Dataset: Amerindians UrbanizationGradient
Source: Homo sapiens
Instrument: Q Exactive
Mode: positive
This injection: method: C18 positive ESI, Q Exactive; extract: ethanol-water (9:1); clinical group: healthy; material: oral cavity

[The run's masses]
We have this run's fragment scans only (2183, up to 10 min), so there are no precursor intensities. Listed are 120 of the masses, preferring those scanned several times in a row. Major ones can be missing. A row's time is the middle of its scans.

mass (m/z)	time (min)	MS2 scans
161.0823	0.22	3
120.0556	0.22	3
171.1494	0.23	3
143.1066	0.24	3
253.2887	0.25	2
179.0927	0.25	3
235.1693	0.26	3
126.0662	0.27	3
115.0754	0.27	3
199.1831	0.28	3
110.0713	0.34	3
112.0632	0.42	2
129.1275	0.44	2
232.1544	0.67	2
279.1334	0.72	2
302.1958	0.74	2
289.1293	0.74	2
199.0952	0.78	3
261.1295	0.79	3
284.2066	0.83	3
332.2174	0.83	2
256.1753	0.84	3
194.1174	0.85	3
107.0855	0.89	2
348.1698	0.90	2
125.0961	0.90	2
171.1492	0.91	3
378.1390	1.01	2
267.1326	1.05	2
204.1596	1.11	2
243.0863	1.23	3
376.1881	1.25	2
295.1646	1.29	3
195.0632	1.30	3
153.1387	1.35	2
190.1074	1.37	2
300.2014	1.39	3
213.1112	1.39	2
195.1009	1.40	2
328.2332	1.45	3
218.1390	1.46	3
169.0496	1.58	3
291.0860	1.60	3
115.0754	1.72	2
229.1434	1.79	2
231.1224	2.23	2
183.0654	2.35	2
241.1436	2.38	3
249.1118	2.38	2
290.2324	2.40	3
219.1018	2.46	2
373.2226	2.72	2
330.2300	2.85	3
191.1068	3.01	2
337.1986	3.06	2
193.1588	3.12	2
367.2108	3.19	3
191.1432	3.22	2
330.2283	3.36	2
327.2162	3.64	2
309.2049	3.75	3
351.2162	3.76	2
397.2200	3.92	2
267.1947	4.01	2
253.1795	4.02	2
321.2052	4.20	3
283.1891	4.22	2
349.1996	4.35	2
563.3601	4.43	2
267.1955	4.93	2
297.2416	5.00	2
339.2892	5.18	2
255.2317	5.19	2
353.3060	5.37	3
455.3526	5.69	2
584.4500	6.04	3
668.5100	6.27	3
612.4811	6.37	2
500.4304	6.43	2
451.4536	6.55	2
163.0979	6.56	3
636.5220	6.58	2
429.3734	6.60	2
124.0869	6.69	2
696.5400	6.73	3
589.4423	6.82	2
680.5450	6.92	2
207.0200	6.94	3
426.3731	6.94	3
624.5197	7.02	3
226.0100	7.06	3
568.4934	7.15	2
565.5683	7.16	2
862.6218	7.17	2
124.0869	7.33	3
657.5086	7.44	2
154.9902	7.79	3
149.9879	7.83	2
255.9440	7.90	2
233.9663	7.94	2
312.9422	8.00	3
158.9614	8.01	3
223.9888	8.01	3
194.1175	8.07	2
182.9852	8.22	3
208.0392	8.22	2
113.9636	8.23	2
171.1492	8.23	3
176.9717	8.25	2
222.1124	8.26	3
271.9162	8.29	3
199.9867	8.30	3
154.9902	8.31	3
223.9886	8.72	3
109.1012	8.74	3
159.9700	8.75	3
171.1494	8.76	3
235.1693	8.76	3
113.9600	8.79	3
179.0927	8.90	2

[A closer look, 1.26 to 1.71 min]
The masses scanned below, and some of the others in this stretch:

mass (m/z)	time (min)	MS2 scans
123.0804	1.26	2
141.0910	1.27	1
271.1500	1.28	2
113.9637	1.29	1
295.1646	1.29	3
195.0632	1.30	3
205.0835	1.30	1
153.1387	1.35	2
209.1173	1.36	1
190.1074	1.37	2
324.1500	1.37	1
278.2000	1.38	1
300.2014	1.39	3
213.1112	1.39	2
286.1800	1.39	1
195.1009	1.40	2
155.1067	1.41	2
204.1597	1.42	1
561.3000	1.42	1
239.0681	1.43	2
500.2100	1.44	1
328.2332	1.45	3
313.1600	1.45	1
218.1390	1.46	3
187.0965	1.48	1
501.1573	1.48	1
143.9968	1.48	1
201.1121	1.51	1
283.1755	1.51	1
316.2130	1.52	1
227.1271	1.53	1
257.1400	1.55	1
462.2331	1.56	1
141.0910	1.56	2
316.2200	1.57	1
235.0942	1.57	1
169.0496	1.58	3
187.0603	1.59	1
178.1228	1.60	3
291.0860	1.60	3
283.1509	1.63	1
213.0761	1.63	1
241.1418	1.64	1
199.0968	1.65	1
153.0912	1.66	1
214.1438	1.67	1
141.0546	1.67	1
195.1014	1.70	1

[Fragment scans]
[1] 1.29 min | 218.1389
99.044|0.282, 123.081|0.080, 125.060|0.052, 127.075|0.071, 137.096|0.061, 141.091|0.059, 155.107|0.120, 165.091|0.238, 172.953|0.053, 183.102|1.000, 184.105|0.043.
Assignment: C10H20NO4+; most likely C10H16O4 as [M+NH4]+. No structure assigned.
Annotated peaks: 99.044 C5H7O2+ (loss of C5H13NO2); 125.060 C7H9O2+; 127.075 C7H11O2+ (loss of C3H9NO2); 137.096 C9H13O+; 141.091 C8H13O2+ (loss of C2H7NO2); 155.107 C9H15O2+ (loss of CH5NO2); 165.091 C10H13O2+ (loss of 2 H2O + NH3); 183.102 C10H15O3+ (loss of H2O + NH3)
Ranked candidates for C10H16O4 [M+NH4]+: 6,9-dioxo-decanoic acid, CC(=O)CCC(=O)CCCCC(=O)O: 18%; other: 82%

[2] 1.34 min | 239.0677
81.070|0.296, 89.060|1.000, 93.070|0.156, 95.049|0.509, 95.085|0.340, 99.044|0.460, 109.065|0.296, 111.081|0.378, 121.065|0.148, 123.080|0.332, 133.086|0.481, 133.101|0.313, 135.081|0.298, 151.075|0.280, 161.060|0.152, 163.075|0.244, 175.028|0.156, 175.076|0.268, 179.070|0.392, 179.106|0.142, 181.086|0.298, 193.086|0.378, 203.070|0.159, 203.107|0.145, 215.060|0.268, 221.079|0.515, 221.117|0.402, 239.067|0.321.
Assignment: Appears at about the same time as scan 1, and together they fit one molecule, C10H16O4, as [M+NH4]+ there and [M+K]+ here. Without that clue: By mass alone: 95.085 C7H11+, 93.070 C7H9+, 89.060 C4H9O2+, 81.070 C6H9+. Commonly read as 89.060 (polyethylene glycol unit), though other structures fit.

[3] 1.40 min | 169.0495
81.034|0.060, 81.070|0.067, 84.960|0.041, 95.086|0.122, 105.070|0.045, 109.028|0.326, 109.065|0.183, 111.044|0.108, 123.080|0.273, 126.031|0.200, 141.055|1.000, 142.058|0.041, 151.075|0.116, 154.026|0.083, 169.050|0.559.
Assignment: C8H9O4+; most likely C8H8O4 as [M+H]+. No structure assigned.
Annotated peaks: 81.034 C5H5O+ (loss of C3H4O3); 81.070 C6H9+ (loss of C2O4); 109.028 C6H5O2+ (loss of C2H4O2); 111.044 C6H7O2+ (loss of C2H2O2); 126.031 C6H6O3+•; 141.055 C7H9O3+ (loss of CO); 169.050 C8H9O4+ (precursor)
Ranked candidates for C8H8O4 [M+H]+: 2,6-Dimethoxyquinone, COC1=CC(=O)C=C(OC)C1=O: 18%; 2,5-Dimethoxy-1,4-benzoquinone, COC1=CC(=O)C(OC)=CC1=O: 14%; 4,5-dimethoxycyclohexa-3,5-diene-1,2-dione, COC1=CC(=O)C(=O)C=C1OC: 5%; 3,5-dimethoxycyclohexa-3,5-diene-1,2-dione, COC1=CC(=O)C(=O)C(OC)=C1: 4%; other: 59%

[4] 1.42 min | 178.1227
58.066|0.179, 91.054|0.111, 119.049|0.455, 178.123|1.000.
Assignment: Composition C11H16NO+; not identified further. Class: Benzene and substituted derivatives.
Annotated peaks: 58.066 C3H8N+ (loss of C8H8O); 91.054 C7H7+ (loss of C4H9NO); 119.049 C8H7O+ (loss of C3H9N); 178.123 C11H16NO+ (precursor)
Ranked candidates for C11H16NO [M]+: (3-formylphenyl)methyl-trimethylazanium, C[N+](C)(C)Cc1cccc(C=O)c1: 30%; (2-formylphenyl)methyl-trimethylazanium, C[N+](C)(C)Cc1ccccc1C=O: 27%; trimethyl(phenacyl)azanium, C[N+](C)(C)CC(=O)c1ccccc1: 16%; (4-formylphenyl)methyl-trimethylazanium, C[N+](C)(C)Cc1ccc(C=O)cc1: 4%; other: 23%

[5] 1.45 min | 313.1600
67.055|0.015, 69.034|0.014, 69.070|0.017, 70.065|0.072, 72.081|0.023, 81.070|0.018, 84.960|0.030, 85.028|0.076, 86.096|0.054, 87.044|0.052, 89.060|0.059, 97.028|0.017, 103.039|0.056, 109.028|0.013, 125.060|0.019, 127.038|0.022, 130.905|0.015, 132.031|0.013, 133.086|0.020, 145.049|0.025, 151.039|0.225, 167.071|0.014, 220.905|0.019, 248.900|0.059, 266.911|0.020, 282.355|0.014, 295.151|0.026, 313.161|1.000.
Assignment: By mass alone: 125.060 C7H9O2+, 103.039 C4H7O3+, 89.060 C4H9O2+, 87.044 C4H7O2+, 86.096 C5H12N+, 85.028 C4H5O2+, 81.070 C6H9+, 72.081 C4H10N+, 70.065 C4H8N+, 69.070 C5H9+, 67.055 C5H7+. Commonly read as 89.060 (polyethylene glycol unit), 86.096 (leucine or isoleucine immonium), 70.065 (proline immonium), though other structures fit.

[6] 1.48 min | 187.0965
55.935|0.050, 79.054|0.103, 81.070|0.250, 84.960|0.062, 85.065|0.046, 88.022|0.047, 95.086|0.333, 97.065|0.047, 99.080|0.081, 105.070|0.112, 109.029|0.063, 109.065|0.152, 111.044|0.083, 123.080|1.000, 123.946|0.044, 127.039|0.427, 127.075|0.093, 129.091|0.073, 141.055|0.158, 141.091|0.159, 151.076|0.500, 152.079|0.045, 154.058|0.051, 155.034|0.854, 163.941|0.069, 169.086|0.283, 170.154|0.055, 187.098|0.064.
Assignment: C9H15O4+; most likely C9H14O4 as [M+H]+. No structure assigned.
Annotated peaks: 79.054 C6H7+ (loss of C3H8O4); 81.070 C6H9+ (loss of C3H6O4); 85.065 C5H9O+ (loss of C4H6O3); 95.086 C7H11+ (loss of C2H4O4); 97.065 C6H9O+ (loss of C3H6O3); 99.080 C6H11O+ (loss of C3H4O3); 105.070 C8H9+; 109.029 C6H5O2+; 109.065 C7H9O+ (loss of C2H6O3); 111.044 C6H7O2+ (loss of C3H8O2); 127.039 C6H7O3+ (loss of C3H8O); 127.075 C7H11O2+ (loss of C2H4O2); 129.091 C7H13O2+ (loss of C2H2O2); 141.055 C7H9O3+ (loss of C2H6O); 141.091 C8H13O2+ (loss of CH2O2); 151.076 C9H11O2+ (loss of 2 H2O); 169.086 C9H13O3+ (loss of H2O); 187.098 C9H15O4+ (precursor)

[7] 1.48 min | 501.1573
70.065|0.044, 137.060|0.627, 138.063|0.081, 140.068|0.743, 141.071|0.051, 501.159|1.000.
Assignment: Ion formula probably C20H30NaO13+. A better scan would help confirm this.

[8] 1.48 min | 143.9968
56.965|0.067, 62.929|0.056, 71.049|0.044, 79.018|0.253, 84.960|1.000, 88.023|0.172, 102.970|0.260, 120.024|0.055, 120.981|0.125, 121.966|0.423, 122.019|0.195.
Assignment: Reads as inorganic or metal-containing ion.

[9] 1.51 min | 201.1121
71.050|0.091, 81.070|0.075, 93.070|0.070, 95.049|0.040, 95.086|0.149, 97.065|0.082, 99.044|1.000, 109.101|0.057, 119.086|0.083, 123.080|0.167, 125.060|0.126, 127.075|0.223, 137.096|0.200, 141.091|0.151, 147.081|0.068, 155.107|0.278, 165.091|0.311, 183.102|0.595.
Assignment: This mass peaks at the same time as that of scan 1, and together they fit one molecule, C10H16O4, as [M+NH4]+ there and [M+H]+ here. So this ion is probably C10H17O4+.
Annotated peaks: 71.050 C4H7O+ (loss of C6H10O3); 81.070 C6H9+ (loss of C4H8O4); 93.070 C7H9+ (loss of C3H8O4); 95.049 C6H7O+ (loss of C4H10O3); 95.086 C7H11+ (loss of C3H6O4); 97.065 C6H9O+ (loss of C4H8O3); 99.044 C5H7O2+ (loss of C5H10O2); 109.101 C8H13+ (loss of C2H4O4); 119.086 C9H11+; 125.060 C7H9O2+ (loss of C3H8O2); 127.075 C7H11O2+ (loss of C3H6O2); 137.096 C9H13O+ (loss of CH2O2 + H2O); 141.091 C8H13O2+ (loss of C2H4O2); 147.081 C10H11O+ (loss of 3 H2O); 155.107 C9H15O2+ (loss of CH2O2); 165.091 C10H13O2+ (loss of 2 H2O); 183.102 C10H15O3+ (loss of H2O)
Ranked candidates for C10H16O4 [M+H]+: 6,9-dioxo-decanoic acid, CC(=O)CCC(=O)CCCCC(=O)O: 31%; other: 69%

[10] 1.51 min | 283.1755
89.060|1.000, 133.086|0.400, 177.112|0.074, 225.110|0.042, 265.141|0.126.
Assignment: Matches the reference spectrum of Hexaethylene glycol. Formula C12H26O7, ion [M+H]+, structure OCCOCCOCCOCCOCCOCCO. Class: Organic oxygen compounds > Organooxygen compounds.
Annotated peaks: 89.060 C4H9O2+ (piece *CCOCCO); 177.112 C8H17O4+ (piece *CCOCCOCCOCCO)

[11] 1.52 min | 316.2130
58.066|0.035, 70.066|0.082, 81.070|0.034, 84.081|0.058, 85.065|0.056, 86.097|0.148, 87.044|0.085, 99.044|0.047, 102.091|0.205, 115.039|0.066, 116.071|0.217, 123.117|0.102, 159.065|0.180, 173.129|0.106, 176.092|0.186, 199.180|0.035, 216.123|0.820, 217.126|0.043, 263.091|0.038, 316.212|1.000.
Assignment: Tentatively COC(=O)CCC(=O)OCCN1C(C)(C)CC(O)CC1(C)C (C16H29NO5, [M+H]+).
Annotated peaks: 58.066 C3H8N+; 70.066 C4H8N+; 81.070 C6H9+; 84.081 C5H10N+; 85.065 C5H9O+; 86.097 C5H12N+; 87.044 C4H7O2+; 99.044 C5H7O2+; 102.091 C5H12NO+; 115.039 C5H7O3+; 116.071 C5H10NO2+; 123.117 C9H15+ (loss of C7H15NO5); 159.065 C7H11O4+ (loss of C9H19NO); 176.092 C7H14NO4+ (loss of C9H16O); 216.123 C10H18NO4+ (loss of C6H12O); 316.212 C16H30NO5+ (precursor)
Ranked candidates for C16H29NO5 [M+H]+: COC(=O)CCC(=O)OCCN1C(C)(C)CC(O)CC1(C)C: 63%; C=C(CC(=O)OC)OOCCN1C(C)(C)CC(O)CC1(C)C: 7%; COC(=O)CCC(=O)OCCN1C(C)(C)CCC(O)C1(C)C: 3%; other: 27%

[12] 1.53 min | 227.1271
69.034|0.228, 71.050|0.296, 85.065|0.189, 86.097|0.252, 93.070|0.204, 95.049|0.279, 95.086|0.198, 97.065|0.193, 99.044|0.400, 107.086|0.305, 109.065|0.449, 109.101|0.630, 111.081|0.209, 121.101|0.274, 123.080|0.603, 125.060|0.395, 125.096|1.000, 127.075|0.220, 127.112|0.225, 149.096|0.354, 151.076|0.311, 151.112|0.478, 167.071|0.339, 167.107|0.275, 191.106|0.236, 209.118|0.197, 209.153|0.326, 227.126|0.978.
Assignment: Precursor loses H2O to 209.118, 2 H2O to 191.106, C2H4O2 to 167.107, C5H8O4 to 95.086. By mass alone: 109.101 C8H13+, 107.086 C8H11+, 95.086 C7H11+, 93.070 C7H9+, 86.097 C5H12N+, 71.050 C4H7O+, 69.034 C4H5O+. Commonly read as 86.097 (leucine or isoleucine immonium), though other structures fit.

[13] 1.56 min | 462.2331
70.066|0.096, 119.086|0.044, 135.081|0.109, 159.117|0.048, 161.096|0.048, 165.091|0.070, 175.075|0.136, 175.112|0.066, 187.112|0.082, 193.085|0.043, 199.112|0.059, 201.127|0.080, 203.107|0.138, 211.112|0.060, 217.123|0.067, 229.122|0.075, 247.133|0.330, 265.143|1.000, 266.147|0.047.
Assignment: C21H36NO10+; most likely C21H32O10 as [M+NH4]+. No structure assigned. Class: Prenol lipids.
Annotated peaks: 119.086 C9H11+; 135.081 C9H11O+; 159.117 C12H15+; 161.096 C11H13O+; 165.091 C10H13O2+; 175.075 C11H11O2+; 175.112 C12H15O+; 187.112 C13H15O+; 193.085 C11H13O3+; 199.112 C14H15O+; 201.127 C14H17O+; 203.107 C13H15O2+; 211.112 C15H15O+; 217.123 C14H17O2+; 229.122 C15H17O2+; 247.133 C15H19O3+; 265.143 C15H21O4+ (loss of C6H15NO6)
Ranked candidates for C21H32O10 [M+NH4]+: dihydrophaseic acid 4-O-glucoside, CC(C=CC1(O)C2(C)COC1(C)CC(OC1OC(CO)C(O)C(O)C1O)C2)=CC(=O)O: 27%; CC1C2(OC3OC(CO)C(O)C(O)C3O)CC34CC(=O)OC3(CC(O)C4C)C1(C)CO2: 5%; other: 68%

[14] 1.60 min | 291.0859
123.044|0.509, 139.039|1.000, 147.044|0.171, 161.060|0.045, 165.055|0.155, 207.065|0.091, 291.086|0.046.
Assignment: Level 2: epicatechin | C15H14O6 | [M+H]+ | Oc1cc(O)c2c(c1)OC(c1ccc(O)c(O)c1)C(O)C2 The isomer 3`,4,4`,5,7-Pentahydroxyflavan (Oc1cc(O)c2c(c1)OC(c1ccc(O)c(O)c1)CC2O) fits about as well. Belongs to Phenylpropanoids and polyketides > Flavonoids.
Annotated peaks: 123.044 C7H7O2+ (loss of C8H8O4); 139.039 C7H7O3+ (loss of C8H8O3); 147.044 C9H7O2+ (loss of C6H8O4); 161.060 C10H9O2+ (loss of C5H6O4); 165.055 C9H9O3+ (loss of C6H6O3); 207.065 C11H11O4+ (loss of C4H4O2); 291.086 C15H15O6+ (precursor)

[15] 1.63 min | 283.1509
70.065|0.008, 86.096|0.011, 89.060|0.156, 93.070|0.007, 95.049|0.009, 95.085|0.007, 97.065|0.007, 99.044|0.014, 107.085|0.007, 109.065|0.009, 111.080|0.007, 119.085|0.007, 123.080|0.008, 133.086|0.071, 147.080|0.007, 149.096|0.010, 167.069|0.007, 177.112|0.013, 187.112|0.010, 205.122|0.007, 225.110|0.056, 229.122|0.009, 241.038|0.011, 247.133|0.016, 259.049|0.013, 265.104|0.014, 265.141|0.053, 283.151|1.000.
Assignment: Ion formula probably C13H24NaO5+. A better scan would help confirm this.
Annotated peaks: 89.060 C4H9O2+ (loss of C9H15NaO3); 93.070 C7H9+; 95.049 C6H7O+; 95.085 C7H11+ (loss of C6H13NaO5); 97.065 C6H9O+ (loss of C7H15NaO4); 99.044 C5H7O2+ (loss of C8H17NaO3); 107.085 C8H11+; 109.065 C7H9O+; 111.080 C7H11O+ (loss of C6H13NaO4); 119.085 C9H11+; 147.080 C10H11O+; 149.096 C10H13O+; 167.069 C7H12NaO3+ (loss of C6H12O2); 177.112 C8H17O4+ (loss of C5H7NaO); 187.112 C13H15O+; 205.122 C13H17O2+; 225.110 C10H18NaO4+ (loss of C3H6O); 265.141 C13H22NaO4+ (loss of H2O); 283.151 C13H24NaO5+ (precursor)

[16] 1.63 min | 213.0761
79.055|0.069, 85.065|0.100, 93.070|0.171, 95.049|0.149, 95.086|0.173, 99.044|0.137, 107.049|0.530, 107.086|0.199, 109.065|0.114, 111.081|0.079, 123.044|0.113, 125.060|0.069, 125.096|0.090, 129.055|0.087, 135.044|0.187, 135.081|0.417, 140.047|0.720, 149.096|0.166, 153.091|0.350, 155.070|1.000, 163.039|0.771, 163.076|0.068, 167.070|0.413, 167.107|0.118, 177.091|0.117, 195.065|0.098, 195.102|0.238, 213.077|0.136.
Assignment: Tentatively Danielone, COc1cc(C(=O)CO)cc(OC)c1O (C10H12O5, [M+H]+).
Annotated peaks: 79.055 C6H7+ (loss of C4H6O5); 85.065 C5H9O+ (loss of C5H4O4); 93.070 C7H9+ (loss of C3H4O5); 95.049 C6H7O+ (loss of C4H6O4); 95.086 C7H11+ (loss of C3H2O5); 99.044 C5H7O2+ (loss of C5H6O3); 107.049 C7H7O+ (loss of C3H6O4); 107.086 C8H11+ (loss of C2H2O5); 109.065 C7H9O+ (loss of C3H4O4); 111.081 C7H11O+ (loss of C3H2O4); 123.044 C7H7O2+ (loss of C3H6O3); 125.060 C7H9O2+ (loss of C3H4O3); 129.055 C6H9O3+ (loss of C4H4O2); 135.044 C8H7O2+ (loss of C2H6O3); 135.081 C9H11O+ (loss of CH2O4); 140.047 C7H8O3+•; 155.070 C8H11O3+ (loss of C2H2O2); 163.039 C9H7O3+; 167.070 C9H11O3+ (loss of CH2O2); 195.065 C10H11O4+ (loss of H2O); 213.077 C10H13O5+ (precursor)
Ranked candidates for C10H12O5 [M+H]+: Danielone, COc1cc(C(=O)CO)cc(OC)c1O: 65%; other: 35%

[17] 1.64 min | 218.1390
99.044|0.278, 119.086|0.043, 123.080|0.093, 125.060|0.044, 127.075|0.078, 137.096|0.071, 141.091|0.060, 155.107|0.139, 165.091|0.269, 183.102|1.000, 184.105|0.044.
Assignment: C10H20NO4+; most likely C10H16O4 as [M+NH4]+. No structure assigned.
Annotated peaks: 99.044 C5H7O2+ (loss of C5H13NO2); 119.086 C9H11+; 125.060 C7H9O2+; 127.075 C7H11O2+ (loss of C3H9NO2); 137.096 C9H13O+; 141.091 C8H13O2+ (loss of C2H7NO2); 155.107 C9H15O2+ (loss of CH5NO2); 165.091 C10H13O2+ (loss of 2 H2O + NH3); 183.102 C10H15O3+ (loss of H2O + NH3)
Ranked candidates for C10H16O4 [M+NH4]+: 6,9-dioxo-decanoic acid, CC(=O)CCC(=O)CCCCC(=O)O: 18%; other: 82%

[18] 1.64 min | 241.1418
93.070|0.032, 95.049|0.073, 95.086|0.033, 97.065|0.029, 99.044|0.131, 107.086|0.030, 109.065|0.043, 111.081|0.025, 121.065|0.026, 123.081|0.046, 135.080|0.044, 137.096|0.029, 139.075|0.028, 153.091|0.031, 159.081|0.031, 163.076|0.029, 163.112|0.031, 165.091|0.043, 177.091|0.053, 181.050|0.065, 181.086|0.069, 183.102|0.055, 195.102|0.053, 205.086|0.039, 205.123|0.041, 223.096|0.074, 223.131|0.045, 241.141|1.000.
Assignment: Precursor loses H2O to 223.131. By mass alone: 107.086 C8H11+, 95.086 C7H11+, 93.070 C7H9+.

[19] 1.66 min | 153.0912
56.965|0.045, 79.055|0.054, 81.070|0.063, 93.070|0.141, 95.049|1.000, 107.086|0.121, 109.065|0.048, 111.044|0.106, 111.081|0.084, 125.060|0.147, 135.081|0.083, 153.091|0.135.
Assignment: Composition C9H13O2+; not identified further.
Annotated peaks: 79.055 C6H7+ (loss of C3H6O2); 81.070 C6H9+ (loss of C3H4O2); 93.070 C7H9+ (loss of C2H4O2); 95.049 C6H7O+ (loss of C3H6O); 107.086 C8H11+ (loss of CH2O2); 109.065 C7H9O+ (loss of C2H4O); 111.044 C6H7O2+ (loss of C3H6); 111.081 C7H11O+ (loss of C2H2O); 125.060 C7H9O2+ (loss of C2H4); 135.081 C9H11O+ (loss of H2O); 153.091 C9H13O2+ (precursor)

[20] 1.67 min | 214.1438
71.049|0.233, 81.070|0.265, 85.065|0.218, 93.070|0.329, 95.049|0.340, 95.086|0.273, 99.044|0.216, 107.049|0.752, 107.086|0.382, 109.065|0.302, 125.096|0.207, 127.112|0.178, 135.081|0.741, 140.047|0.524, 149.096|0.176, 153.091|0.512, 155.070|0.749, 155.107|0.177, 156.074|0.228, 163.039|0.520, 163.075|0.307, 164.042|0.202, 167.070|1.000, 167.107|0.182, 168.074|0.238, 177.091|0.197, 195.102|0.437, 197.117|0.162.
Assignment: C11H20NO3+; most likely C11H16O3 as [M+NH4]+. No structure assigned.
Annotated peaks: 71.049 C4H7O+ (loss of C7H13NO2); 81.070 C6H9+ (loss of C5H11NO3); 85.065 C5H9O+ (loss of C6H11NO2); 93.070 C7H9+ (loss of C4H11NO3); 95.049 C6H7O+ (loss of C5H13NO2); 95.086 C7H11+ (loss of C4H9NO3); 99.044 C5H7O2+ (loss of C6H13NO); 107.049 C7H7O+; 107.086 C8H11+ (loss of C3H9NO3); 109.065 C7H9O+ (loss of C4H11NO2); 127.112 C8H15O+ (loss of C3H5NO2); 135.081 C9H11O+; 140.047 C7H8O3+•; 149.096 C10H13O+; 153.091 C9H13O2+ (loss of C2H7NO); 155.070 C8H11O3+ (loss of C3H9N); 155.107 C9H15O2+ (loss of C2H5NO); 167.107 C10H15O2+ (loss of CH5NO); 197.117 C11H17O3+ (loss of NH3)

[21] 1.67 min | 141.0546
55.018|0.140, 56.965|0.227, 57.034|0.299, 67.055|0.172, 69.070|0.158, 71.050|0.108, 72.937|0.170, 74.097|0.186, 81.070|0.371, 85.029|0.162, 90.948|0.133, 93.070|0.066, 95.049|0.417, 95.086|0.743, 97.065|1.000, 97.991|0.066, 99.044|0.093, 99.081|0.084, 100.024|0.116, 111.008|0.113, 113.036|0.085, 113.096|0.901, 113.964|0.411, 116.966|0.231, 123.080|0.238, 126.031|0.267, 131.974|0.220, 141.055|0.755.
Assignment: C7H9O3+; most likely C7H8O3 as [M+H]+. No structure assigned.

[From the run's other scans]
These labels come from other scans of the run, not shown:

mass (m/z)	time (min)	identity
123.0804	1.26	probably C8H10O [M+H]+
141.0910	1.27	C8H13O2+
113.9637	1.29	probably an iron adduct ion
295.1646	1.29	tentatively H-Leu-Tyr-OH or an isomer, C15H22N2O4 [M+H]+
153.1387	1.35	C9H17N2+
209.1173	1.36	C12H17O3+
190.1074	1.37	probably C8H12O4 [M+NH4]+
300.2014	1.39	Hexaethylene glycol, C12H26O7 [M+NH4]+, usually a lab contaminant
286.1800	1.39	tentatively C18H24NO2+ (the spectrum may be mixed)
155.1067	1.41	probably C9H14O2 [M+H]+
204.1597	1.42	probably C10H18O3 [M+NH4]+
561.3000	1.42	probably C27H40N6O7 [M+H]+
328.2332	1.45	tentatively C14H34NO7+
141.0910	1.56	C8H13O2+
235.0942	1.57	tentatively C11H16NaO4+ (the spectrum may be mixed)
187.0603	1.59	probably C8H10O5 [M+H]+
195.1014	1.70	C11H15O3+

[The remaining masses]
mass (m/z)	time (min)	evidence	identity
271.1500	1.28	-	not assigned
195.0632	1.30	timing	probably [M+Na]+ of the molecule that gives 190.1074 (C8H12O4)
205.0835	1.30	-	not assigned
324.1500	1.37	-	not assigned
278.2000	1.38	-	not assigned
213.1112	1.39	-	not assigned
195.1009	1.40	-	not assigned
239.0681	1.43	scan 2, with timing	probably [M+K]+ of the molecule that gives 201.1121 (C10H16O4)
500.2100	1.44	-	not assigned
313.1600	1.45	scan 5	not assigned
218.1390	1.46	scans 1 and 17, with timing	probably [M+NH4]+ of the molecule that gives 201.1121 (C10H16O4)
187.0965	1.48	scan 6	probably C9H14O4 [M+H]+
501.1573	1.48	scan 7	tentatively C20H30NaO13+
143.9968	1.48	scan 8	probably an inorganic or metal-containing ion
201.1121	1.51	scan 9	probably C10H16O4 [M+H]+
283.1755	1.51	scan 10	putatively Hexaethylene glycol, C12H26O7 [M+H]+, usually a lab contaminant
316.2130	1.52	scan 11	tentatively COC(=O)CCC(=O)OCCN1C(C)(C)CC(O)CC1(C)C, C16H29NO5 [M+H]+, usually a lab contaminant
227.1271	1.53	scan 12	not assigned
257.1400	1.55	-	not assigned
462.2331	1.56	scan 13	probably C21H32O10 [M+NH4]+
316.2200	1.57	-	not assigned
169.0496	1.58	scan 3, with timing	probably [M+H-H2O]+ of the molecule that gives 187.0603 (C8H10O5)
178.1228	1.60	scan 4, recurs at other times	C11H16NO+ (perhaps background, or a peak's tail)
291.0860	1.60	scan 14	putatively epicatechin or an isomer, C15H14O6 [M+H]+
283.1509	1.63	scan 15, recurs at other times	tentatively C13H24NaO5+ (perhaps background, or a peak's tail)
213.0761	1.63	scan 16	tentatively Danielone, C10H12O5 [M+H]+
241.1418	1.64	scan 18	not assigned
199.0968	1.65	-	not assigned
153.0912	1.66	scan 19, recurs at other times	C9H13O2+ (perhaps background, or a peak's tail)
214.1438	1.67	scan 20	probably C11H16O3 [M+NH4]+
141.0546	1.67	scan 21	probably C7H8O3 [M+H]+

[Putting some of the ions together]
- At 1.37 min, 2 masses probably come from one molecule, C8H12O4: 190.1074 [M+NH4]+ and 195.0632 [M+Na]+.
- At 1.51 min, 3 masses probably come from one molecule, C10H16O4: 201.1121 [M+H]+, 218.1390 [M+NH4]+ and 239.0681 [M+K]+.
- At 1.59 min, 2 masses probably come from one molecule, C8H10O5: 187.0603 [M+H]+ and 169.0496 [M+H-H2O]+.